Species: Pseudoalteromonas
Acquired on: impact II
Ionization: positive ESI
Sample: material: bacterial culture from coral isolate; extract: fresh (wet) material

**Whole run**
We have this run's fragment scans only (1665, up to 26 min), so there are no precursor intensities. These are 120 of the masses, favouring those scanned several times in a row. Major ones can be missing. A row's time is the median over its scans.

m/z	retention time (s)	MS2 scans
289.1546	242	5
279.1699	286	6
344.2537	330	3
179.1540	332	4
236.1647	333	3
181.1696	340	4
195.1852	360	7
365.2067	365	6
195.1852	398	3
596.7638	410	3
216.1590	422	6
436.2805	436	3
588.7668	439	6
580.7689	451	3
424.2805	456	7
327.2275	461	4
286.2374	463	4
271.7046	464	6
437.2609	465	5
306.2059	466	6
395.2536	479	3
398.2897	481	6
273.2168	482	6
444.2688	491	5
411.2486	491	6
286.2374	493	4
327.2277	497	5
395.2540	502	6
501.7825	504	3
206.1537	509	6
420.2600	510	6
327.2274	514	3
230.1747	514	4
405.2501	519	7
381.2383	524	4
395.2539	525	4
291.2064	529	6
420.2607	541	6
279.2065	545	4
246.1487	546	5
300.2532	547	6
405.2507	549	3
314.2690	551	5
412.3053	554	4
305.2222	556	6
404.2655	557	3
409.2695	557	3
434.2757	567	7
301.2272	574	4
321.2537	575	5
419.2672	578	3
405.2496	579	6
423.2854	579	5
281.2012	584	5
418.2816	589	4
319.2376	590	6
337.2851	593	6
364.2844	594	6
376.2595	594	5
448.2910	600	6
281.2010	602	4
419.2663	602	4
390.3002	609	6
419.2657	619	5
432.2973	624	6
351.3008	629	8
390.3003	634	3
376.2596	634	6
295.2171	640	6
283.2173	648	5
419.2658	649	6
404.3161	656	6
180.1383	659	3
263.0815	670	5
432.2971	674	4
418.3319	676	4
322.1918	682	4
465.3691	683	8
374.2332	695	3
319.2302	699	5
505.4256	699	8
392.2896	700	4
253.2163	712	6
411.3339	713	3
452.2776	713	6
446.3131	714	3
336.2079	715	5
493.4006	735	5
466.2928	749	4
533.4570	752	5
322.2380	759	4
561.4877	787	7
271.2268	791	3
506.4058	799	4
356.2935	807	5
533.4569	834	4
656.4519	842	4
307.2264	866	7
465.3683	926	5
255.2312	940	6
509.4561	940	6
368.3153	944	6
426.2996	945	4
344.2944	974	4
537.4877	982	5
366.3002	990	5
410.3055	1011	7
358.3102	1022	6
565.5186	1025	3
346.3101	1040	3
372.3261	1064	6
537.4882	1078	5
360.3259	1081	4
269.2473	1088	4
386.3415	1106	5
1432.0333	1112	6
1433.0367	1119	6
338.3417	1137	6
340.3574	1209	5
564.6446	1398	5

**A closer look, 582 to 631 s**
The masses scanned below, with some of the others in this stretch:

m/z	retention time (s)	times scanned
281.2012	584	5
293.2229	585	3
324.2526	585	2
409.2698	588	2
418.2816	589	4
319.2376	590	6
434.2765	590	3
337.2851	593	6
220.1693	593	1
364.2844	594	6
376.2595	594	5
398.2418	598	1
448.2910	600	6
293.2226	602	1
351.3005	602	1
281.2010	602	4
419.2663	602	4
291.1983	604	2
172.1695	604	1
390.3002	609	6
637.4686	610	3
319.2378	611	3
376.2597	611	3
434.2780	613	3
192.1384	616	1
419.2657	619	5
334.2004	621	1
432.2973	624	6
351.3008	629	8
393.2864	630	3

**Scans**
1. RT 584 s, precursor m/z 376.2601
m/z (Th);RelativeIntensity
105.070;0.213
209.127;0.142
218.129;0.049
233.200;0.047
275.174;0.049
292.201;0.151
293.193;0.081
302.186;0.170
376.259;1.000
[M+H]+ of C21H33N3O3; best candidate, uncertain: CC(C)(C)C(=O)Nc1cc(NC(=O)C(C)(C)C)cc(NC(=O)C(C)(C)C)c1. Confidence 0.62.
Peaks:
- 376.259 = precursor
- 302.186 = C17H24N3O2+ (loss of C4H10O)
- 292.201 = C16H26N3O2+ (loss of C5H8O)
- 275.174 = C16H23N2O2+
- 233.200 = C15H25N2+
- 218.129 = C12H16N3O+
- 105.070 = C8H9+
Candidates for C21H33N3O3 [M+H]+, with the chance of each:
- 0.62 CC(C)(C)C(=O)Nc1cc(NC(=O)C(C)(C)C)cc(NC(=O)C(C)(C)C)c1
- 0.06 N-[3,5-bis(2-methylbutanoylamino)phenyl]-2-methylbutanamide, CCC(C)C(=O)Nc1cc(NC(=O)C(C)CC)cc(NC(=O)C(C)CC)c1
- 0.03 N-[3,5-bis(3-methylbutanoylamino)phenyl]-3-methylbutanamide, CC(C)CC(=O)Nc1cc(NC(=O)CC(C)C)cc(NC(=O)CC(C)C)c1
- 0.29 something else

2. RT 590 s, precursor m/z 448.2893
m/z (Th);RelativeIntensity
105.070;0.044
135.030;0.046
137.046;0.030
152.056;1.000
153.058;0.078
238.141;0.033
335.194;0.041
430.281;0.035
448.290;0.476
Ion C23H38N5O4+, likely [M+H]+ of C23H37N5O4; structure open. Confidence 0.73.
Peaks:
- 448.290 = precursor
- 152.056 = C5H6N5O+
- 135.030 = C5H3N4O+
- 105.070 = C8H9+
Candidates for C23H37N5O4 [M+H]+, with the chance of each:
- 0.20 O=C(O)CCCCCCCCCCCCCCCCC(=O)Nc1nc2[nH]cnc2c(=O)[nH]1 (in silico)
- 0.80 something else

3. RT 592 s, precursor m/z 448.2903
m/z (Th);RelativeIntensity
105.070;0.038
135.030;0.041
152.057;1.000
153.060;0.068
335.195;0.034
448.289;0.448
Ion C23H38N5O4+, likely [M+H]+ of C23H37N5O4; structure open. Confidence 0.80.
Peaks:
- 448.289 = precursor
- 152.057 = C5H6N5O+
- 135.030 = C5H3N4O+
Candidates for C23H37N5O4 [M+H]+, with the chance of each:
- 0.18 O=C(O)CCCCCCCCCCCCCCCCC(=O)Nc1nc2[nH]cnc2c(=O)[nH]1 (in silico)
- 0.82 something else

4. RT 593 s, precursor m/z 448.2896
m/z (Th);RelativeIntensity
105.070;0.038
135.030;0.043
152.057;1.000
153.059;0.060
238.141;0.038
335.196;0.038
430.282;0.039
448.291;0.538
Ion C23H38N5O4+, likely [M+H]+ of C23H37N5O4; structure open. Confidence 0.80.
Peaks:
- 448.291 = precursor
- 152.057 = C5H6N5O+
- 135.030 = C5H3N4O+
Candidates for C23H37N5O4 [M+H]+, with the chance of each:
- 0.18 O=C(O)CCCCCCCCCCCCCCCCC(=O)Nc1nc2[nH]cnc2c(=O)[nH]1 (in silico)
- 0.82 something else

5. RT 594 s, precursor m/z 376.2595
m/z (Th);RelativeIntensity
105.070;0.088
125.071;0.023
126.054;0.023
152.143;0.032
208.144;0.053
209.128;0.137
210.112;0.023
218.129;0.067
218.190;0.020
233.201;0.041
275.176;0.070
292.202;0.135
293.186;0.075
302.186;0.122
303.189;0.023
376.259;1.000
[M+H]+ of C21H33N3O3; best candidate, uncertain: CC(C)(C)C(=O)Nc1cc(NC(=O)C(C)(C)C)cc(NC(=O)C(C)(C)C)c1. Confidence 0.69.
Peaks:
- 376.259 = precursor
- 302.186 = C17H24N3O2+ (loss of C4H10O)
- 293.186 = C16H25N2O3+ (loss of C5H9N)
- 292.202 = C16H26N3O2+ (loss of C5H8O)
- 275.176 = C16H23N2O2+
- 233.201 = C15H25N2+
- 218.190 = C15H24N+
- 218.129 = C12H16N3O+
- 210.112 = C11H16NO3+
- 209.128 = C11H17N2O2+
- 208.144 = C11H18N3O+
- 152.143 = C10H18N+
- 126.054 = C6H8NO2+
- 125.071 = C6H9N2O+
- 105.070 = C8H9+
Candidates for C21H33N3O3 [M+H]+, with the chance of each:
- 0.69 CC(C)(C)C(=O)Nc1cc(NC(=O)C(C)(C)C)cc(NC(=O)C(C)(C)C)c1
- 0.31 something else

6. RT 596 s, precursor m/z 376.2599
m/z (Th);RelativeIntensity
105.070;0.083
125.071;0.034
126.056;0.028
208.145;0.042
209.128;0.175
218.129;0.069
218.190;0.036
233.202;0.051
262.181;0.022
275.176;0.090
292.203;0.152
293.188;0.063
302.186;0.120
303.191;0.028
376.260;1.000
[M+H]+ of C21H33N3O3; best candidate, uncertain: CC(C)(C)C(=O)Nc1cc(NC(=O)C(C)(C)C)cc(NC(=O)C(C)(C)C)c1. Confidence 0.69. Likely class: Benzene and substituted derivatives.
Peaks:
- 376.260 = precursor
- 302.186 = C17H24N3O2+ (loss of C4H10O)
- 293.188 = C19H23N3+•
- 292.203 = C16H26N3O2+ (loss of C5H8O)
- 275.176 = C16H23N2O2+
- 233.202 = C15H25N2+
- 218.190 = C15H24N+
- 218.129 = C12H16N3O+
- 209.128 = C11H17N2O2+
- 208.145 = C11H18N3O+
- 126.056 = C6H8NO2+
- 125.071 = C6H9N2O+
- 105.070 = C8H9+
Candidates for C21H33N3O3 [M+H]+, with the chance of each:
- 0.69 CC(C)(C)C(=O)Nc1cc(NC(=O)C(C)(C)C)cc(NC(=O)C(C)(C)C)c1
- 0.31 something else

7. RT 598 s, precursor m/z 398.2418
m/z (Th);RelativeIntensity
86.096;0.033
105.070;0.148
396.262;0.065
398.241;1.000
This mass peaks at the same time as that of scan 1, and the two masses fit one molecule, C21H33N3O3, as [M+H]+ there and [M+Na]+ here. [M+Na]+ of C21H33N3O3; best candidate, uncertain: CC(C)(C)C(=O)Nc1cc(NC(=O)C(C)(C)C)cc(NC(=O)C(C)(C)C)c1. This ion alone may not settle the call. Confidence 0.56.
Peaks:
- 398.241 = precursor
- 105.070 = C8H9+
- 86.096 = C5H12N+

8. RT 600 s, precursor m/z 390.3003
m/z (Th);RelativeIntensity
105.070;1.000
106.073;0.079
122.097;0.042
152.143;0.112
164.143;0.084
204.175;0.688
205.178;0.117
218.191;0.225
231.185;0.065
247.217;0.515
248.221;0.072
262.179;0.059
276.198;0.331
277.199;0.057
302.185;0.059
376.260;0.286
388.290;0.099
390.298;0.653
Ion C24H40NO3+, likely [M+H]+ of C24H39NO3; structure open. Confidence 0.72.
Peaks:
- 390.298 = precursor
- 218.191 = C15H24N+
- 204.175 = C14H22N+
- 164.143 = C11H18N+
- 152.143 = C10H18N+
- 122.097 = C8H12N+
- 105.070 = C8H9+

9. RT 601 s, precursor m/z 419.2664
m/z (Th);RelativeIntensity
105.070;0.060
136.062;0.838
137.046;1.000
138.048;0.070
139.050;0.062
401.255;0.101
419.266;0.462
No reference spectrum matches. No formula scored well. Neutral losses: H2O to 401.255. Low-mass fragments fit 139.050 C6H7N2O2+, 137.046 C5H5N4O+, 136.062 C5H6N5+, 105.070 C8H9+. Commonly read as 136.062 (protonated adenine), though other structures fit.

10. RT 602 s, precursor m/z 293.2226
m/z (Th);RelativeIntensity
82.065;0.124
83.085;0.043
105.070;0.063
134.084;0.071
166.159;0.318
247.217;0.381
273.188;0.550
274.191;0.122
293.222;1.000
Best ion formula, uncertain: C17H29N2O2+. Confidence 0.76.
Peaks:
- 293.222 = precursor
- 247.217 = C16H27N2+ (loss of CH2O2)
- 166.159 = C11H20N+
- 134.084 = C8H10N2+•
- 105.070 = C8H9+
- 83.085 = C6H11+
- 82.065 = C5H8N+

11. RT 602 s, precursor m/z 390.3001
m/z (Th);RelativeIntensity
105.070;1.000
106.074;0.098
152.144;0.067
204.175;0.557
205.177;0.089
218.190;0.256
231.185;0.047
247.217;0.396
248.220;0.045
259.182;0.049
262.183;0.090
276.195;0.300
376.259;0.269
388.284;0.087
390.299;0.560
Ion C24H40NO3+, likely [M+H]+ of C24H39NO3; structure open. Confidence 0.72.
Peaks:
- 390.299 = precursor
- 276.195 = C17H26NO2+
- 218.190 = C15H24N+
- 204.175 = C14H22N+
- 105.070 = C8H9+

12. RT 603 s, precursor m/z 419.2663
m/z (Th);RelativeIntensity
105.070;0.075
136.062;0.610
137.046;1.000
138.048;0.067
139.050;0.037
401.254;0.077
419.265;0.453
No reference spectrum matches. No formula scored well. Low-mass fragments fit 137.046 C5H5N4O+, 136.062 C5H6N5+, 105.070 C8H9+. Commonly read as 136.062 (protonated adenine), though other structures fit.

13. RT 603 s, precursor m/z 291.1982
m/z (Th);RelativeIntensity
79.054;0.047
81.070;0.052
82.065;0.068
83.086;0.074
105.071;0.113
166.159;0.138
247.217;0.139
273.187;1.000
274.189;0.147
Ion C15H31O3S+, likely [M+H]+ of C15H30O3S; structure open. Confidence 0.74.
Peaks:
- 273.187 = C15H29O2S+ (loss of H2O)
- 105.071 = C8H9+
- 83.086 = C6H11+
- 81.070 = C6H9+
- 79.054 = C6H7+

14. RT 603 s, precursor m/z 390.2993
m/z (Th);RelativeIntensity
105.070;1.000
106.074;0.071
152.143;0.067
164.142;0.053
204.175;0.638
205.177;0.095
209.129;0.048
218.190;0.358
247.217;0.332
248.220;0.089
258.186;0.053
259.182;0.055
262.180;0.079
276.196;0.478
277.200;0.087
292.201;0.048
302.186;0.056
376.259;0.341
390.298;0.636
Ion C24H40NO3+, likely [M+H]+ of C24H39NO3; structure open. Confidence 0.73.
Peaks:
- 390.298 = precursor
- 276.196 = C17H26NO2+
- 262.180 = C16H24NO2+
- 258.186 = C17H24NO+
- 218.190 = C15H24N+
- 204.175 = C14H22N+
- 164.142 = C11H18N+
- 152.143 = C10H18N+
- 105.070 = C8H9+

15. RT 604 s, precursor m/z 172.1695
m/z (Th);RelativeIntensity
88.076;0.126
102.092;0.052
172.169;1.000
Ion C10H22NO+, likely [M+H]+ of C10H21NO; structure open. Confidence 1.00.
Peaks:
- 172.169 = precursor
- 102.092 = C5H12NO+ (loss of C5H10)
- 88.076 = C4H10NO+ (loss of C6H12)
Candidates for C10H21NO [M+H]+, with the chance of each:
- 0.46 Decanamide, CCCCCCCCCC(N)=O
- 0.54 something else

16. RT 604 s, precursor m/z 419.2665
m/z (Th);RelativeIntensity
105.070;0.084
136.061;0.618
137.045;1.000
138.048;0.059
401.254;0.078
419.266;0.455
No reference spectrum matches. No formula scored well. Low-mass fragments fit 137.045 C5H5N4O+, 136.061 C5H6N5+, 105.070 C8H9+. Commonly read as 136.061 (protonated adenine), though other structures fit.

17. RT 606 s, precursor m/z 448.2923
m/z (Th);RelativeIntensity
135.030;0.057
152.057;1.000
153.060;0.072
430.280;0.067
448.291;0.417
Ion C23H38N5O4+, likely [M+H]+ of C23H37N5O4; structure open. Confidence 0.80.
Peaks:
- 448.291 = precursor
- 430.280 = C23H36N5O3+ (loss of H2O)
- 152.057 = C5H6N5O+
- 135.030 = C5H3N4O+
Candidates for C23H37N5O4 [M+H]+, with the chance of each:
- 0.18 O=C(O)CCCCCCCCCCCCCCCCC(=O)Nc1nc2[nH]cnc2c(=O)[nH]1 (in silico)
- 0.82 something else

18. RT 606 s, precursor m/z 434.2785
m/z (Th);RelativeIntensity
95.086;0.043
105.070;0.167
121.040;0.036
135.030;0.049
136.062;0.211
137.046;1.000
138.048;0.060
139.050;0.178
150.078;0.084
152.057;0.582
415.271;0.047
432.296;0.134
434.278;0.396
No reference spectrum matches. No formula scored well. Low-mass fragments fit 139.050 C6H7N2O2+, 137.046 C5H5N4O+, 105.070 C8H9+.

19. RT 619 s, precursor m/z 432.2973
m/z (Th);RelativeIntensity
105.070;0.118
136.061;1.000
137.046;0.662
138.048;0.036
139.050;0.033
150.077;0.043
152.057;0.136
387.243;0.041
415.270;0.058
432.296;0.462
Ion C23H38N5O3+, likely [M+H]+ of C23H37N5O3; structure open. Confidence 0.93.
Peaks:
- 432.296 = precursor
- 415.270 = C23H35N4O3+ (loss of NH3)
- 152.057 = C5H6N5O+
- 150.077 = C6H8N5+
- 137.046 = C5H5N4O+
- 136.061 = C5H6N5+
- 105.070 = C8H9+
Candidates for C23H37N5O3 [M+H]+, with the chance of each:
- 0.13 O=C(O)CCCCCCCCCCCCCCCCC(=O)Nc1ncnc2nc[nH]c12 (in silico)
- 0.05 9-(6-aminopurin-9-yl)-8-oxooctadecanoic acid, CCCCCCCCCC(C(=O)CCCCCCC(=O)O)n1cnc2c(N)ncnc21
- 0.03 10-(6-aminopurin-9-yl)-8-oxooctadecanoic acid, CCCCCCCCC(CC(=O)CCCCCCC(=O)O)n1cnc2c(N)ncnc21
- 0.79 something else

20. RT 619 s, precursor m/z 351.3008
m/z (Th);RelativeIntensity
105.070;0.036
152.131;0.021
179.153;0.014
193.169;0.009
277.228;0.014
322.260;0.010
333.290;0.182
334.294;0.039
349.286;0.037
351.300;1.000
Ion C21H39N2O2+, likely [M+H]+ of C21H38N2O2; structure open. Confidence 0.75.
Peaks:
- 351.300 = precursor
- 333.290 = C21H37N2O+ (loss of H2O)
- 277.228 = C17H29N2O+ (loss of C4H10O)
- 193.169 = C12H21N2+
- 179.153 = C11H19N2+
- 105.070 = C8H9+

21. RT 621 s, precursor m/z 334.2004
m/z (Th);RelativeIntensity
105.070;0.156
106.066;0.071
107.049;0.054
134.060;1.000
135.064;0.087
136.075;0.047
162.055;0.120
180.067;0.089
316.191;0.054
[M+H]+ of C19H27NO4; best candidate, uncertain: Thalabetaotalic acid A, CCCCCCCCCC(=O)NC(=Cc1ccc(O)cc1)C(=O)O. Confidence 0.61. Likely class: Carboxylic acids and derivatives.
Peaks:
- 316.191 = C19H26NO3+ (loss of H2O)
- 162.055 = C9H8NO2+
- 136.075 = C8H10NO+
- 134.060 = C8H8NO+
- 107.049 = C7H7O+
- 106.066 = C7H8N+
- 105.070 = C8H9+
Candidates for C19H27NO4 [M+H]+, with the chance of each:
- 0.61 Thalabetaotalic acid A, CCCCCCCCCC(=O)NC(=Cc1ccc(O)cc1)C(=O)O
- 0.05 Thalabetaotalic acid B, CC(C)CCCCCCC(=O)NC(=Cc1ccc(O)cc1)C(=O)O
- 0.34 something else

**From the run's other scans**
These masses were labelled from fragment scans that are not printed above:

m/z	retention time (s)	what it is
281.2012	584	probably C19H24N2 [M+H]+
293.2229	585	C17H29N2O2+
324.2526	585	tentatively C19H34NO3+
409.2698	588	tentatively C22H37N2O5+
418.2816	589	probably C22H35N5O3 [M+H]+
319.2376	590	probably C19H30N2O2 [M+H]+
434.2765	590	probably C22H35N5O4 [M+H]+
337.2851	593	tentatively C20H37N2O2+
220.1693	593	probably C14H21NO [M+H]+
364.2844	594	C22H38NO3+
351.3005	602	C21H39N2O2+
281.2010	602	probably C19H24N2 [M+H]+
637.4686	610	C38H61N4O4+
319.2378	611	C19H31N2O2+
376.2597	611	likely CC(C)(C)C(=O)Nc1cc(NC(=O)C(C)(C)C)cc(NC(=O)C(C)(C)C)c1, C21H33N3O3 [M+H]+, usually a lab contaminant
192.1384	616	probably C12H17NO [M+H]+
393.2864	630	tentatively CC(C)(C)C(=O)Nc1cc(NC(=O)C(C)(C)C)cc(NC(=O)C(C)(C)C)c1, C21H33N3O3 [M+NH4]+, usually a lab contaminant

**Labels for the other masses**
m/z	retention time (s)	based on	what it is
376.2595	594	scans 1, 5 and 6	tentatively CC(C)(C)C(=O)Nc1cc(NC(=O)C(C)(C)C)cc(NC(=O)C(C)(C)C)c1, C21H33N3O3 [M+H]+, usually a lab contaminant
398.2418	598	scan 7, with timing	probably [M+Na]+ of the molecule that gives 376.2595 (C21H33N3O3), usually a lab contaminant
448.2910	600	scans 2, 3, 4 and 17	probably C23H37N5O4 [M+H]+
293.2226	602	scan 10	tentatively C17H29N2O2+
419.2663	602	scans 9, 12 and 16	unlabelled
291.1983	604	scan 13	probably C15H30O3S [M+H]+
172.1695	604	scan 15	probably C10H21NO [M+H]+
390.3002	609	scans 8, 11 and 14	probably C24H39NO3 [M+H]+
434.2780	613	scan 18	unlabelled
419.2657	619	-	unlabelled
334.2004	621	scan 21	tentatively Thalabetaotalic acid A, C19H27NO4 [M+H]+
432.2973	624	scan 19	probably C23H37N5O3 [M+H]+
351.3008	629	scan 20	probably C21H38N2O2 [M+H]+

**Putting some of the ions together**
- At 594 s, 2 masses probably come from one molecule, tentatively CC(C)(C)C(=O)Nc1cc(NC(=O)C(C)(C)C)cc(NC(=O)C(C)(C)C)c1 (C21H33N3O3), usually a lab contaminant: 376.2595 [M+H]+ and 398.2418 [M+Na]+.